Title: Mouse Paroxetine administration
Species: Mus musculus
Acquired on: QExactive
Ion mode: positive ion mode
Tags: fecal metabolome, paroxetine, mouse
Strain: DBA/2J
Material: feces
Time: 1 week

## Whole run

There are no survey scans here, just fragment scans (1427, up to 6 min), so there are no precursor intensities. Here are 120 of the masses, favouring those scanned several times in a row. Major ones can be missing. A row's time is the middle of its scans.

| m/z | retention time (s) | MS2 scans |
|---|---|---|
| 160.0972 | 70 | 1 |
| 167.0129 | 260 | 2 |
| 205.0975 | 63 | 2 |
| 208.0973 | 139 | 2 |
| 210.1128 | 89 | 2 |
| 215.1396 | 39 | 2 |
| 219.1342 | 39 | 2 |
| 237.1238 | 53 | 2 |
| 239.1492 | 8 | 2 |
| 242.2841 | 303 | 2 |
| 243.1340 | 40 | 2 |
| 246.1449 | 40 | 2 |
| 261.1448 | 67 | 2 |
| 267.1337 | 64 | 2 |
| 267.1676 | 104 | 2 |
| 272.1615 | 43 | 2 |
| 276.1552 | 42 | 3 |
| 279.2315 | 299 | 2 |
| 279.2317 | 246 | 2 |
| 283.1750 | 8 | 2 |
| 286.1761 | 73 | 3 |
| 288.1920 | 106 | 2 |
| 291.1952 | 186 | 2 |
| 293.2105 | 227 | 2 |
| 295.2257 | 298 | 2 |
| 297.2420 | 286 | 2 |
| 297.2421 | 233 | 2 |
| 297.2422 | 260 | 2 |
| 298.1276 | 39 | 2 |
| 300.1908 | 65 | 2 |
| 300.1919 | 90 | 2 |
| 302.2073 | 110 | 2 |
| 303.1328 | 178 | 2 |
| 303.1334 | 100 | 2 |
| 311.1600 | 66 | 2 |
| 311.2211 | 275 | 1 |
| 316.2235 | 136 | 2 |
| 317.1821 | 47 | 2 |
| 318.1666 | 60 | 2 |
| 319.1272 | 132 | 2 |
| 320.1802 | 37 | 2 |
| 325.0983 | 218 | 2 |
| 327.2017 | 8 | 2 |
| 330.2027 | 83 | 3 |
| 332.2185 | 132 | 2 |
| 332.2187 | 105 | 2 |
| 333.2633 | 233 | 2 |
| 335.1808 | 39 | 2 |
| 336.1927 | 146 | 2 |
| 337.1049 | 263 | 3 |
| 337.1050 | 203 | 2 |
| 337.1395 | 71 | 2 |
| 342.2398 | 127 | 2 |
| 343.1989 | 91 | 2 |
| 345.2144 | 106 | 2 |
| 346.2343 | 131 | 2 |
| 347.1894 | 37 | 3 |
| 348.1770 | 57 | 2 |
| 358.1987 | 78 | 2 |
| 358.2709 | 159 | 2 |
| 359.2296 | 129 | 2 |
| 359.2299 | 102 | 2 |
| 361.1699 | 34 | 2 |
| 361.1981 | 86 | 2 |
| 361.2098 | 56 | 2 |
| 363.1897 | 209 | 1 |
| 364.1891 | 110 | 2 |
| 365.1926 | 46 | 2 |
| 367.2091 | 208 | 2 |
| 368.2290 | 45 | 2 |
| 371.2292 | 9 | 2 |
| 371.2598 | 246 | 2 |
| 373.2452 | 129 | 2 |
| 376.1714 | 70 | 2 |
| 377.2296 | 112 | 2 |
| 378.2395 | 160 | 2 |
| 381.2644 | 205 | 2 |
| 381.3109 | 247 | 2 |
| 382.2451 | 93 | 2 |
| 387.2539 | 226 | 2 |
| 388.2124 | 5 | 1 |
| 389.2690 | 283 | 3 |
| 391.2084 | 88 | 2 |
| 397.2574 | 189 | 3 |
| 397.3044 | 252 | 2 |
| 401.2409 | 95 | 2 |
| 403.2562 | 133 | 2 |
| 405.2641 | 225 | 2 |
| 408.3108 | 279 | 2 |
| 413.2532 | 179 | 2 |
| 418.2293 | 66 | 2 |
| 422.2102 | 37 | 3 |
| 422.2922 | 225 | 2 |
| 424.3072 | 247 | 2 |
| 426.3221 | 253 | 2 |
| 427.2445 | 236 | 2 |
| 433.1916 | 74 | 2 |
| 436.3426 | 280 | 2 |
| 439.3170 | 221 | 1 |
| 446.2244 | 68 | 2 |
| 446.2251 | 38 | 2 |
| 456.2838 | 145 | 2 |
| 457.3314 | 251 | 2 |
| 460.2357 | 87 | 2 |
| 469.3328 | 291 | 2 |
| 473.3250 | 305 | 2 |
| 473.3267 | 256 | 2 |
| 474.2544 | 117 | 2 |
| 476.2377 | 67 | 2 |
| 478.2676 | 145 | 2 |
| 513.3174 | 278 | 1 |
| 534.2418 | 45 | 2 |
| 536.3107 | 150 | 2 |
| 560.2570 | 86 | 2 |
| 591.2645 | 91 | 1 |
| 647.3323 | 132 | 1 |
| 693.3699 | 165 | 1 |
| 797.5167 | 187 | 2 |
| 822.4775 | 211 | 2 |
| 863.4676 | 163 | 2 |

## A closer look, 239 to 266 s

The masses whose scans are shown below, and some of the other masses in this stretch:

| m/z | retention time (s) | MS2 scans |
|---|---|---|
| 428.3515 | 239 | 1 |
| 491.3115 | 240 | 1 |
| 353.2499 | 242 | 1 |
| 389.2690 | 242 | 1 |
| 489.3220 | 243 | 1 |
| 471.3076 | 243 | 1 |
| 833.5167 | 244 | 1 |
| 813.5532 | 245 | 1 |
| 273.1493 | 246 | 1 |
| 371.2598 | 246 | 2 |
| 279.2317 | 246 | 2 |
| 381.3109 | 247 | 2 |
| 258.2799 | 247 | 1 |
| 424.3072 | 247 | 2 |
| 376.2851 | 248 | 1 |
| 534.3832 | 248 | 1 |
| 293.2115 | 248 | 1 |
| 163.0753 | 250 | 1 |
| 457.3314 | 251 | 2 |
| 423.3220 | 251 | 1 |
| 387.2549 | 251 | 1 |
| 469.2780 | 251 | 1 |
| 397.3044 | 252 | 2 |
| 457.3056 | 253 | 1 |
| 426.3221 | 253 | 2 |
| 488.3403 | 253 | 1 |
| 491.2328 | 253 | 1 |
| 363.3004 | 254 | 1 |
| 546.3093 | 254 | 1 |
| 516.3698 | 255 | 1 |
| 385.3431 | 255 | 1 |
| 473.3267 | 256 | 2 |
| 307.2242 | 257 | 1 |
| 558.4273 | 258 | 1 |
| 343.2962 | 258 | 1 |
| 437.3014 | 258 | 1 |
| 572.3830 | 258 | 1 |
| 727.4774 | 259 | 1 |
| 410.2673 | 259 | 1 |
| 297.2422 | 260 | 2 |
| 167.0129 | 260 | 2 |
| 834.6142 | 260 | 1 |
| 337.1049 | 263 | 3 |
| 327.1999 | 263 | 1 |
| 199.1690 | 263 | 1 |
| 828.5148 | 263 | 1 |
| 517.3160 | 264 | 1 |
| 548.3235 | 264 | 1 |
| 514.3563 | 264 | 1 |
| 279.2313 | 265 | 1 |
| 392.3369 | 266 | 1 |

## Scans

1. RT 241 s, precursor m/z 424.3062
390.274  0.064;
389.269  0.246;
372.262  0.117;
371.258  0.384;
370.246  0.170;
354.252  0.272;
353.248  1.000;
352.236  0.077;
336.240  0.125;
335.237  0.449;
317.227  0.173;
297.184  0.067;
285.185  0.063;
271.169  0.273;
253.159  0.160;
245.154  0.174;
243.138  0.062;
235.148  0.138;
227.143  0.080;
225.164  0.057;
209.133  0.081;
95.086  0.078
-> [M+NH4]+ of C24H38O5; best candidate, uncertain: 7-Ketodeoxycholic acid, CC(CCC(=O)O)C1CCC2C3C(=O)CC4CC(O)CCC4(C)C3CC(O)C12C. (p = 0.66). Likely class: Steroids and steroid derivatives.
Peaks:
389.269 C24H37O4+
371.258 C24H35O3+
353.248 C24H33O2+
335.237 C24H31O+
227.143 C16H19O+
225.164 C17H21+
209.133 C16H17+
95.086 C7H11+
Possible structures for C24H38O5 [M+NH4]+ (probability):
7-Ketodeoxycholic acid, CC(CCC(=O)O)C1CCC2C3C(=O)CC4CC(O)CCC4(C)C3CC(O)C12C (0.66)
none of these (0.34)

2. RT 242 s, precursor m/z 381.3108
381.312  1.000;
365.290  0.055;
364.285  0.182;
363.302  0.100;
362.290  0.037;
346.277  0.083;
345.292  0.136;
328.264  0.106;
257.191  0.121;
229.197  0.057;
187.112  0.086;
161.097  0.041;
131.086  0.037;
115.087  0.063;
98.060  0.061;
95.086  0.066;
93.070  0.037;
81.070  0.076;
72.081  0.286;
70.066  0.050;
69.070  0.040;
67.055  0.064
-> C22H41N2O3+; most likely C22H40N2O3 as [M+H]+. No structure assigned. A better scan would help confirm this. (p = 0.77).
Peaks:
381.312 precursor
364.285 C22H38NO3+
363.302 C22H39N2O2+
346.277 C22H36NO2+
345.292 C22H37N2O+
328.264 C22H34NO+
187.112 C13H15O+
161.097 C11H13O+
131.086 C10H11+
115.087 C5H11N2O+
98.060 C5H8NO+
95.086 C7H11+
93.070 C7H9+
81.070 C6H9+
72.081 C4H10N+
70.066 C4H8N+
69.070 C5H9+
67.055 C5H7+

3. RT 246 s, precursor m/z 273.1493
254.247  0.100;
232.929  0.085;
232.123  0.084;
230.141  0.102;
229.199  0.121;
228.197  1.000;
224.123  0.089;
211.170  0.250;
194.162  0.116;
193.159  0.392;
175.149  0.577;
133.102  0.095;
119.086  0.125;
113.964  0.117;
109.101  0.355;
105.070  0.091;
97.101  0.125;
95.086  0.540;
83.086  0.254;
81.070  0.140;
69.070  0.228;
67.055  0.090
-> Tentative composition C17H21O3+. (p = 0.55).
Peaks:
175.149 C13H19+
133.102 C10H13+
119.086 C9H11+
109.101 C8H13+
105.070 C8H9+
97.101 C7H13+
95.086 C7H11+
83.086 C6H11+
81.070 C6H9+
69.070 C5H9+
67.055 C5H7+

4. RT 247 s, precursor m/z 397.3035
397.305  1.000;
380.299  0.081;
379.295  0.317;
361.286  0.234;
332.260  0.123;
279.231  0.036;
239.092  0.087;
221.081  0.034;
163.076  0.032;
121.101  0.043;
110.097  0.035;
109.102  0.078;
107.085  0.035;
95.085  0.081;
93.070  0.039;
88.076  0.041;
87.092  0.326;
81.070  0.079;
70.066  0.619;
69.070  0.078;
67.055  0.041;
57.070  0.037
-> Tentative composition C22H41N2O4+. (p = 0.73).
Peaks:
397.305 precursor
379.295 C22H39N2O3+
361.286 C22H37N2O2+
332.260 C21H34NO2+
279.231 C18H31O2+
163.076 C10H11O2+
121.101 C9H13+
110.097 C7H12N+
109.102 C8H13+
107.085 C8H11+
95.085 C7H11+
93.070 C7H9+
88.076 C4H10NO+
87.092 C4H11N2+
81.070 C6H9+
70.066 C4H8N+
69.070 C5H9+
67.055 C5H7+
57.070 C4H9+

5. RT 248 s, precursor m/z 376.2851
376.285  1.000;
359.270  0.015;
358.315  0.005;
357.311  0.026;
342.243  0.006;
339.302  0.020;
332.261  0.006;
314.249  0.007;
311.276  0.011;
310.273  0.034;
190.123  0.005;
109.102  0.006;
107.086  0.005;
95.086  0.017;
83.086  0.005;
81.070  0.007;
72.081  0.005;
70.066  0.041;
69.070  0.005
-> Tentative composition C23H38NO3+. (p = 0.78).
Peaks:
376.285 precursor
342.243 C22H32NO2+
332.261 C21H34NO2+
314.249 C21H32NO+
310.273 C19H36NO2+
190.123 C12H16NO+
109.102 C8H13+
107.086 C8H11+
95.086 C7H11+
83.086 C6H11+
81.070 C6H9+
72.081 C4H10N+
70.066 C4H8N+
69.070 C5H9+

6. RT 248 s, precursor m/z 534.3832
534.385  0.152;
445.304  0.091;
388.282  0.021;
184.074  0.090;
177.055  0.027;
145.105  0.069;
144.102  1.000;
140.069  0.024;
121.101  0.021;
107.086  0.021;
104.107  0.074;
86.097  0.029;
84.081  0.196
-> Tentative formulas, best first: C28H56NO6S+ 0.59. If right, neutral C28H55NO6S, [M+H]+. Under C28H56NO6S+: peaks explained: 144.102 C7H14NO2+, 104.107 C5H14NO+, 84.081 C5H10N+. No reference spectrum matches.

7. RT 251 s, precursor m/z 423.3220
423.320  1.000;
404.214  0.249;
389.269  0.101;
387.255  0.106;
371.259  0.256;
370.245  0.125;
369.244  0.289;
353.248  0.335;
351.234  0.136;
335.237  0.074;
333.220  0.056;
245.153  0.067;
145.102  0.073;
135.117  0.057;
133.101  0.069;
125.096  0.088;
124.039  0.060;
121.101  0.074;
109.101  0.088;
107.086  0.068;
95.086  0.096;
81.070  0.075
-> Low-mass fragments fit 145.102 C11H13+, 135.117 C10H15+, 133.101 C10H13+, 121.101 C9H13+, 109.101 C8H13+, 107.086 C8H11+, 95.086 C7H11+, 81.070 C6H9+. No confident formula. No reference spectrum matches.

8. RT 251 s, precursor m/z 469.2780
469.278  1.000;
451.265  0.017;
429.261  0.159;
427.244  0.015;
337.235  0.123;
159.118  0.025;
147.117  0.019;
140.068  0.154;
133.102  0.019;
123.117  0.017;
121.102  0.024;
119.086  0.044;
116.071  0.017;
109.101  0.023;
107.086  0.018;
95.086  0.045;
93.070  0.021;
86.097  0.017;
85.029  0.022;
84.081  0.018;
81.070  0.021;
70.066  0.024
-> Tentative composition C21H37N6O6+. The call may need more than this one scan. (p = 0.61).
Peaks:
469.278 precursor
451.265 C21H35N6O5+
429.261 C19H35N5O6+•
337.235 C16H29N6O2+
159.118 C12H15+
147.117 C11H15+
133.102 C10H13+
123.117 C9H15+
121.102 C9H13+
119.086 C9H11+
116.071 C5H10NO2+
109.101 C8H13+
107.086 C8H11+
95.086 C7H11+
93.070 C7H9+
86.097 C5H12N+
85.029 C4H5O2+
84.081 C5H10N+
81.070 C6H9+
70.066 C4H8N+
Possible structures for C21H36N6O6 [M+H]+ (probability):
CC(NC(=O)C1CCCN1)C(=O)NCC(=O)N1CCCC1C(=O)NC(CCCCN)C(=O)O (in silico) (0.12)
none of these (0.88)

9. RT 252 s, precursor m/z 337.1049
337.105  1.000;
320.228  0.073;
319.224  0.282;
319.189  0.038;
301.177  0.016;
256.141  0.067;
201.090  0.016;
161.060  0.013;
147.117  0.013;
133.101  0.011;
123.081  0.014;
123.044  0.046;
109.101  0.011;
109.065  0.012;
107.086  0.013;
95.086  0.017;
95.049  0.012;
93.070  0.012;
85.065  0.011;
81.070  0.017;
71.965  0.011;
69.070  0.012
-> Tentative composition C18H18NaO5+. Another ion of the same compound would help confirm this.

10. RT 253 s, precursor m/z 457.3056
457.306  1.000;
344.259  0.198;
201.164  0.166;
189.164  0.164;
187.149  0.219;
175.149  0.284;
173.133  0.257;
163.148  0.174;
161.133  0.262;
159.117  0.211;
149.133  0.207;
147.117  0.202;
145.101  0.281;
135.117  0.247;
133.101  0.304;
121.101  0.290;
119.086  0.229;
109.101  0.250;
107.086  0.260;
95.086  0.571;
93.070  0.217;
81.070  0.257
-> Low-mass fragments fit 173.133 C13H17+, 163.148 C12H19+, 161.133 C12H17+, 159.117 C12H15+, 149.133 C11H17+, 147.117 C11H15+, 145.101 C11H13+, 135.117 C10H15+, 133.101 C10H13+, 121.101 C9H13+, 119.086 C9H11+, 109.101 C8H13+, 107.086 C8H11+, 95.086 C7H11+, 93.070 C7H9+, 81.070 C6H9+. Tentative formulas, best first: C27H41N2O4+ 0.32. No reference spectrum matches.

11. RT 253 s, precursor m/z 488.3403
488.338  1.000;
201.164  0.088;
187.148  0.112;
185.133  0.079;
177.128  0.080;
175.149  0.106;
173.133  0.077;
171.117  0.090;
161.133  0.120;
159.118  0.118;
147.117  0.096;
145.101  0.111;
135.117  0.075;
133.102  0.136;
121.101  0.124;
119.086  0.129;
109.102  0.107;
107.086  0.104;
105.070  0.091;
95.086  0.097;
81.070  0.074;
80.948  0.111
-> Tentative formulas, best first: C26H50NO5S+ 0.51; C29H46NO5+ 0.09. Under C26H50NO5S+: assigned product ions: 201.164 C15H21+, 187.148 C14H19+, 185.133 C14H17+, 177.128 C12H17O+, 175.149 C13H19+, 173.133 C13H17+, 171.117 C13H15+, 161.133 C12H17+, 159.118 C12H15+, 147.117 C11H15+, 145.101 C11H13+, 135.117 C10H15+, 133.102 C10H13+, 121.101 C9H13+, 119.086 C9H11+, 109.102 C8H13+, 107.086 C8H11+, 105.070 C8H9+, 95.086 C7H11+, 81.070 C6H9+. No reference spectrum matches.

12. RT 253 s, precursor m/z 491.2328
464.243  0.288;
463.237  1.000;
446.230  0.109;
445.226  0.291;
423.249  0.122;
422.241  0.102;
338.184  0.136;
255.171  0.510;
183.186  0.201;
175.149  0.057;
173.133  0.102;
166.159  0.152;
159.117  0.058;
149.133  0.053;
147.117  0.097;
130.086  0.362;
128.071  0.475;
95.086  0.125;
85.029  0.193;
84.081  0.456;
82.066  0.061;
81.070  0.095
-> Mass differences fit CO to 463.237, CH2O2 to 445.226. Low-mass fragments fit 173.133 C13H17+, 166.159 C11H20N+, 159.117 C12H15+, 149.133 C11H17+, 147.117 C11H15+, 95.086 C7H11+, 85.029 C4H5O2+, 84.081 C5H10N+, 82.066 C5H8N+, 81.070 C6H9+. Possible markers: 84.081 (lysine or pipecolate immonium). No confident formula. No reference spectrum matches.

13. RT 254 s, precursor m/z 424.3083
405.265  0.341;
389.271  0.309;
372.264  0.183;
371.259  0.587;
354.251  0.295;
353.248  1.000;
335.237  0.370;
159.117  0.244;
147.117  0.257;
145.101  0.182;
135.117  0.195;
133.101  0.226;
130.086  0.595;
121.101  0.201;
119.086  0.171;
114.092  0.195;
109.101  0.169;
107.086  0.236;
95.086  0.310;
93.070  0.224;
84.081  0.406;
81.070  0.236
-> Tentative composition C24H42NO5+. (p = 0.84). Likely class: Steroids and steroid derivatives.
Peaks:
389.271 C24H37O4+
371.259 C24H35O3+
353.248 C24H33O2+
335.237 C24H31O+
159.117 C12H15+
147.117 C11H15+
145.101 C11H13+
135.117 C10H15+
133.101 C10H13+
121.101 C9H13+
119.086 C9H11+
109.101 C8H13+
107.086 C8H11+
95.086 C7H11+
93.070 C7H9+
81.070 C6H9+

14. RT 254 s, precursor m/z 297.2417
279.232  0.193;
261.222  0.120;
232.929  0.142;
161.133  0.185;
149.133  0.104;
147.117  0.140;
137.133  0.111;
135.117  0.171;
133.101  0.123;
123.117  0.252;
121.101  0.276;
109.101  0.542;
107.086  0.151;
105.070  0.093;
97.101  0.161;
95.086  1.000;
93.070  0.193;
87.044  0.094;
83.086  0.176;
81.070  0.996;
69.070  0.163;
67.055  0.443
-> A weak lead: FA 18:1;O2, C18H34O4, [M+H-H2O]+. (p = 0.55).
Peaks:
279.232 C18H31O2+
261.222 C18H29O+
161.133 C12H17+
149.133 C11H17+
147.117 C11H15+
137.133 C10H17+
135.117 C10H15+
133.101 C10H13+
123.117 C9H15+
121.101 C9H13+
109.101 C8H13+
107.086 C8H11+
105.070 C8H9+
97.101 C7H13+
95.086 C7H11+
93.070 C7H9+
87.044 C4H7O2+
83.086 C6H11+
81.070 C6H9+
69.070 C5H9+
67.055 C5H7+

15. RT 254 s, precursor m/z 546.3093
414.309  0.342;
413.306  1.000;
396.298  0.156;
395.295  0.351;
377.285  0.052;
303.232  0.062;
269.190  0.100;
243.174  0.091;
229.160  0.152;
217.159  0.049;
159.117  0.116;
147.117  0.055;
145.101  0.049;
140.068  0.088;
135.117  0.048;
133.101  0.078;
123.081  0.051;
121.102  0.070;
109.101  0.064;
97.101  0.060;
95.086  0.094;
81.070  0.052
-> Tentative composition C27H48NO8S+.

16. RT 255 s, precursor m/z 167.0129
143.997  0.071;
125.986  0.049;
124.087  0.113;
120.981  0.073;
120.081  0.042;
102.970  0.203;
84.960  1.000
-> Likely inorganic or metal-containing ion. (p = 0.80)

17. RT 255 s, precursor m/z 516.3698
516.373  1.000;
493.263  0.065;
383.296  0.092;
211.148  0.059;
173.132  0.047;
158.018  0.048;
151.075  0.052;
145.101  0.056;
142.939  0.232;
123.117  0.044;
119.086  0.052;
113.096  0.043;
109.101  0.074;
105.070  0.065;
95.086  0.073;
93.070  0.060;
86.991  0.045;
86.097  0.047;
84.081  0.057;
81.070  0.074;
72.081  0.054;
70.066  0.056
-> Low-mass fragments fit 145.101 C11H13+, 123.117 C9H15+, 119.086 C9H11+, 109.101 C8H13+, 105.070 C8H9+, 95.086 C7H11+, 93.070 C7H9+, 86.097 C5H12N+, 84.081 C5H10N+, 81.070 C6H9+, 72.081 C4H10N+, 70.066 C4H8N+. Possible markers: 86.097 (leucine or isoleucine immonium), 84.081 (lysine or pipecolate immonium), 70.066 (proline immonium). No confident formula. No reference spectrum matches.

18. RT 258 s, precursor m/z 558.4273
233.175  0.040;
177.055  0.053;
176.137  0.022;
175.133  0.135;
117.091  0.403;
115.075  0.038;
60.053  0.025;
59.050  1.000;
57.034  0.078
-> Low-mass fragments fit 59.050 C3H7O+, 57.034 C3H5O+. Tentative formulas, best first: C31H61NO5P+ 0.31; C33H56N3O4+ 0.21. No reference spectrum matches.

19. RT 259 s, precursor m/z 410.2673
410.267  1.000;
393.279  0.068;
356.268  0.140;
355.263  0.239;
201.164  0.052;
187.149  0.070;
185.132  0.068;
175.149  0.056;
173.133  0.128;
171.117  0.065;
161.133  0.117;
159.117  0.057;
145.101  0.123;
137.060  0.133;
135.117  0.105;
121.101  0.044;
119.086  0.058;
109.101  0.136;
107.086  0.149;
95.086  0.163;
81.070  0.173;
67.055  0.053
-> Tentative composition C24H37NNaO3+. Another ion of the same compound would help confirm this. (p = 0.70).
Peaks:
410.267 precursor
356.268 C22H37NaO2+•
201.164 C15H21+
187.149 C14H19+
185.132 C14H17+
175.149 C13H19+
173.133 C13H17+
171.117 C13H15+
161.133 C12H17+
159.117 C12H15+
145.101 C11H13+
137.060 C8H9O2+
135.117 C10H15+
121.101 C9H13+
119.086 C9H11+
109.101 C8H13+
107.086 C8H11+
95.086 C7H11+
81.070 C6H9+
67.055 C5H7+

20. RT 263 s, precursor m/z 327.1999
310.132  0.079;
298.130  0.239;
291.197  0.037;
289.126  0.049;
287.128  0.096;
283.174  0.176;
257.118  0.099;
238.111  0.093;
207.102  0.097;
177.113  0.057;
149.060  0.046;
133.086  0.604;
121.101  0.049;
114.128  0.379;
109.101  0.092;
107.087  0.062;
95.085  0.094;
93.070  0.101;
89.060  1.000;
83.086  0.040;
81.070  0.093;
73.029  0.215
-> C18H31O3S+; most likely C18H30O3S as [M+H]+. No structure assigned. (p = 0.81). Likely class: Benzene and substituted derivatives.
Peaks:
283.174 C16H27O2S+
207.102 C12H15O3+
149.060 C9H9O2+
121.101 C9H13+
109.101 C8H13+
107.087 C8H11+
95.085 C7H11+
93.070 C7H9+
81.070 C6H9+
73.029 C3H5O2+

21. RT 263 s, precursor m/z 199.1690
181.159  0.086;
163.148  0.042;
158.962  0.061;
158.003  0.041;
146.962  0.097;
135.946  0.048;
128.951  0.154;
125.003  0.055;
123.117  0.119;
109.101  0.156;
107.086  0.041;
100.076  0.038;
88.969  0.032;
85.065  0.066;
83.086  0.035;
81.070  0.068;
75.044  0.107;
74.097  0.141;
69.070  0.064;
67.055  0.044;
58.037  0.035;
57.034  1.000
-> C12H23O2+; most likely C12H22O2 as [M+H]+. No structure assigned. (p = 0.79).
Peaks:
181.159 C12H21O+
163.148 C12H19+
123.117 C9H15+
109.101 C8H13+
107.086 C8H11+
85.065 C5H9O+
81.070 C6H9+
75.044 C3H7O2+
69.070 C5H9+
67.055 C5H7+
57.034 C3H5O+

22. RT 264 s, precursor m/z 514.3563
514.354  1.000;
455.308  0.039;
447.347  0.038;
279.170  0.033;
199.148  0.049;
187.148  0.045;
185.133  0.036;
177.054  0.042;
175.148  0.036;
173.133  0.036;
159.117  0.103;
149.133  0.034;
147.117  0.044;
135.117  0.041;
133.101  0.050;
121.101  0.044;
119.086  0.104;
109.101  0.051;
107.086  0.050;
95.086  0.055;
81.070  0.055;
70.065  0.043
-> Low-mass fragments fit 173.133 C13H17+, 159.117 C12H15+, 149.133 C11H17+, 147.117 C11H15+, 135.117 C10H15+, 133.101 C10H13+, 121.101 C9H13+, 119.086 C9H11+, 109.101 C8H13+, 107.086 C8H11+, 95.086 C7H11+, 81.070 C6H9+, 70.065 C4H8N+. Possible markers: 70.065 (proline immonium). Tentative formulas, best first: C28H52NO5S+ 0.46. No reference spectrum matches.

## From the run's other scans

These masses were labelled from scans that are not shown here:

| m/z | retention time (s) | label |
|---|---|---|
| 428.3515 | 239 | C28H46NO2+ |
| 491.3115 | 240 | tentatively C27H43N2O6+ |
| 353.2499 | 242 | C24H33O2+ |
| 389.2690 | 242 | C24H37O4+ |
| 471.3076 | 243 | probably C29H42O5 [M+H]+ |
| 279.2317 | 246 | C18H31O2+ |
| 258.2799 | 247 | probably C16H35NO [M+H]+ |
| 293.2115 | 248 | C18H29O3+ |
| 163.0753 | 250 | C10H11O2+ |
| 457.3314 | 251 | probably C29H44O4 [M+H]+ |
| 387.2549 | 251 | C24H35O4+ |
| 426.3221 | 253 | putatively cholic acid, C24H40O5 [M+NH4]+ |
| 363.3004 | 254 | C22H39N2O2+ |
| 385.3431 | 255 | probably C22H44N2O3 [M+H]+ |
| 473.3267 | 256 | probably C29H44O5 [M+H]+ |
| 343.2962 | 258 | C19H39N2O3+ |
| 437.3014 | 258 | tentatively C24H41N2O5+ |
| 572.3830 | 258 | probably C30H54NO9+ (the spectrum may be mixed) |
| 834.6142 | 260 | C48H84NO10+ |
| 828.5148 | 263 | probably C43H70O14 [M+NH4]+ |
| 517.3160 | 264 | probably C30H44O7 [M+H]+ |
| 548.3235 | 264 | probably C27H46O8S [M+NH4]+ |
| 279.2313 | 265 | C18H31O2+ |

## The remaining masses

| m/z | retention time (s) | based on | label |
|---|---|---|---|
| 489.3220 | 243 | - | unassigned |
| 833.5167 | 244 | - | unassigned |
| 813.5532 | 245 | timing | probably [2M+H]+ of the molecule that gives 424.3072 (tentatively 7-Ketodeoxycholic acid) |
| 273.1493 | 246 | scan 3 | tentatively C17H21O3+ |
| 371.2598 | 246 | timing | probably [M+H-2H2O]+ of the molecule that gives 424.3072 (tentatively 7-Ketodeoxycholic acid) |
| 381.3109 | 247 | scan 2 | probably C22H40N2O3 [M+H]+ |
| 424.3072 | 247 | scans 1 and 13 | tentatively 7-Ketodeoxycholic acid, C24H38O5 [M+NH4]+ |
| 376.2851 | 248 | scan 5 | tentatively C23H38NO3+ |
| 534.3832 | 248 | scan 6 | unassigned |
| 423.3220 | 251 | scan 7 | unassigned |
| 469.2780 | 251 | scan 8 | tentatively C21H37N6O6+ |
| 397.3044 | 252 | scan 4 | tentatively C22H41N2O4+ |
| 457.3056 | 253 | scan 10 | unassigned |
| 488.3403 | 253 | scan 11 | unassigned |
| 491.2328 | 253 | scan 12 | unassigned |
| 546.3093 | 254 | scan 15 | tentatively C27H48NO8S+ |
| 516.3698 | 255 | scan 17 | unassigned |
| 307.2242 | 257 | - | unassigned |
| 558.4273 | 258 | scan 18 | unassigned |
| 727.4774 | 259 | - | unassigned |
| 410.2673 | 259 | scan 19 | tentatively C24H37NNaO3+ |
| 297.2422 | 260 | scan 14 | tentatively FA 18:1;O2, C18H34O4 [M+H-H2O]+ |
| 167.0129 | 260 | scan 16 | probably an inorganic or metal-containing ion |
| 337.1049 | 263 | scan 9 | tentatively C18H18NaO5+ |
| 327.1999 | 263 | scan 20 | probably C18H30O3S [M+H]+ |
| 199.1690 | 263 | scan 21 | probably C12H22O2 [M+H]+ |
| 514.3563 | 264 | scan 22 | unassigned |
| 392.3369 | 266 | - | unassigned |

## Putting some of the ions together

- At 247 s, 3 masses probably come from one molecule, tentatively 7-Ketodeoxycholic acid (C24H38O5): 424.3072 [M+NH4]+, 371.2598 [M+H-2H2O]+ and 813.5532 [2M+H]+.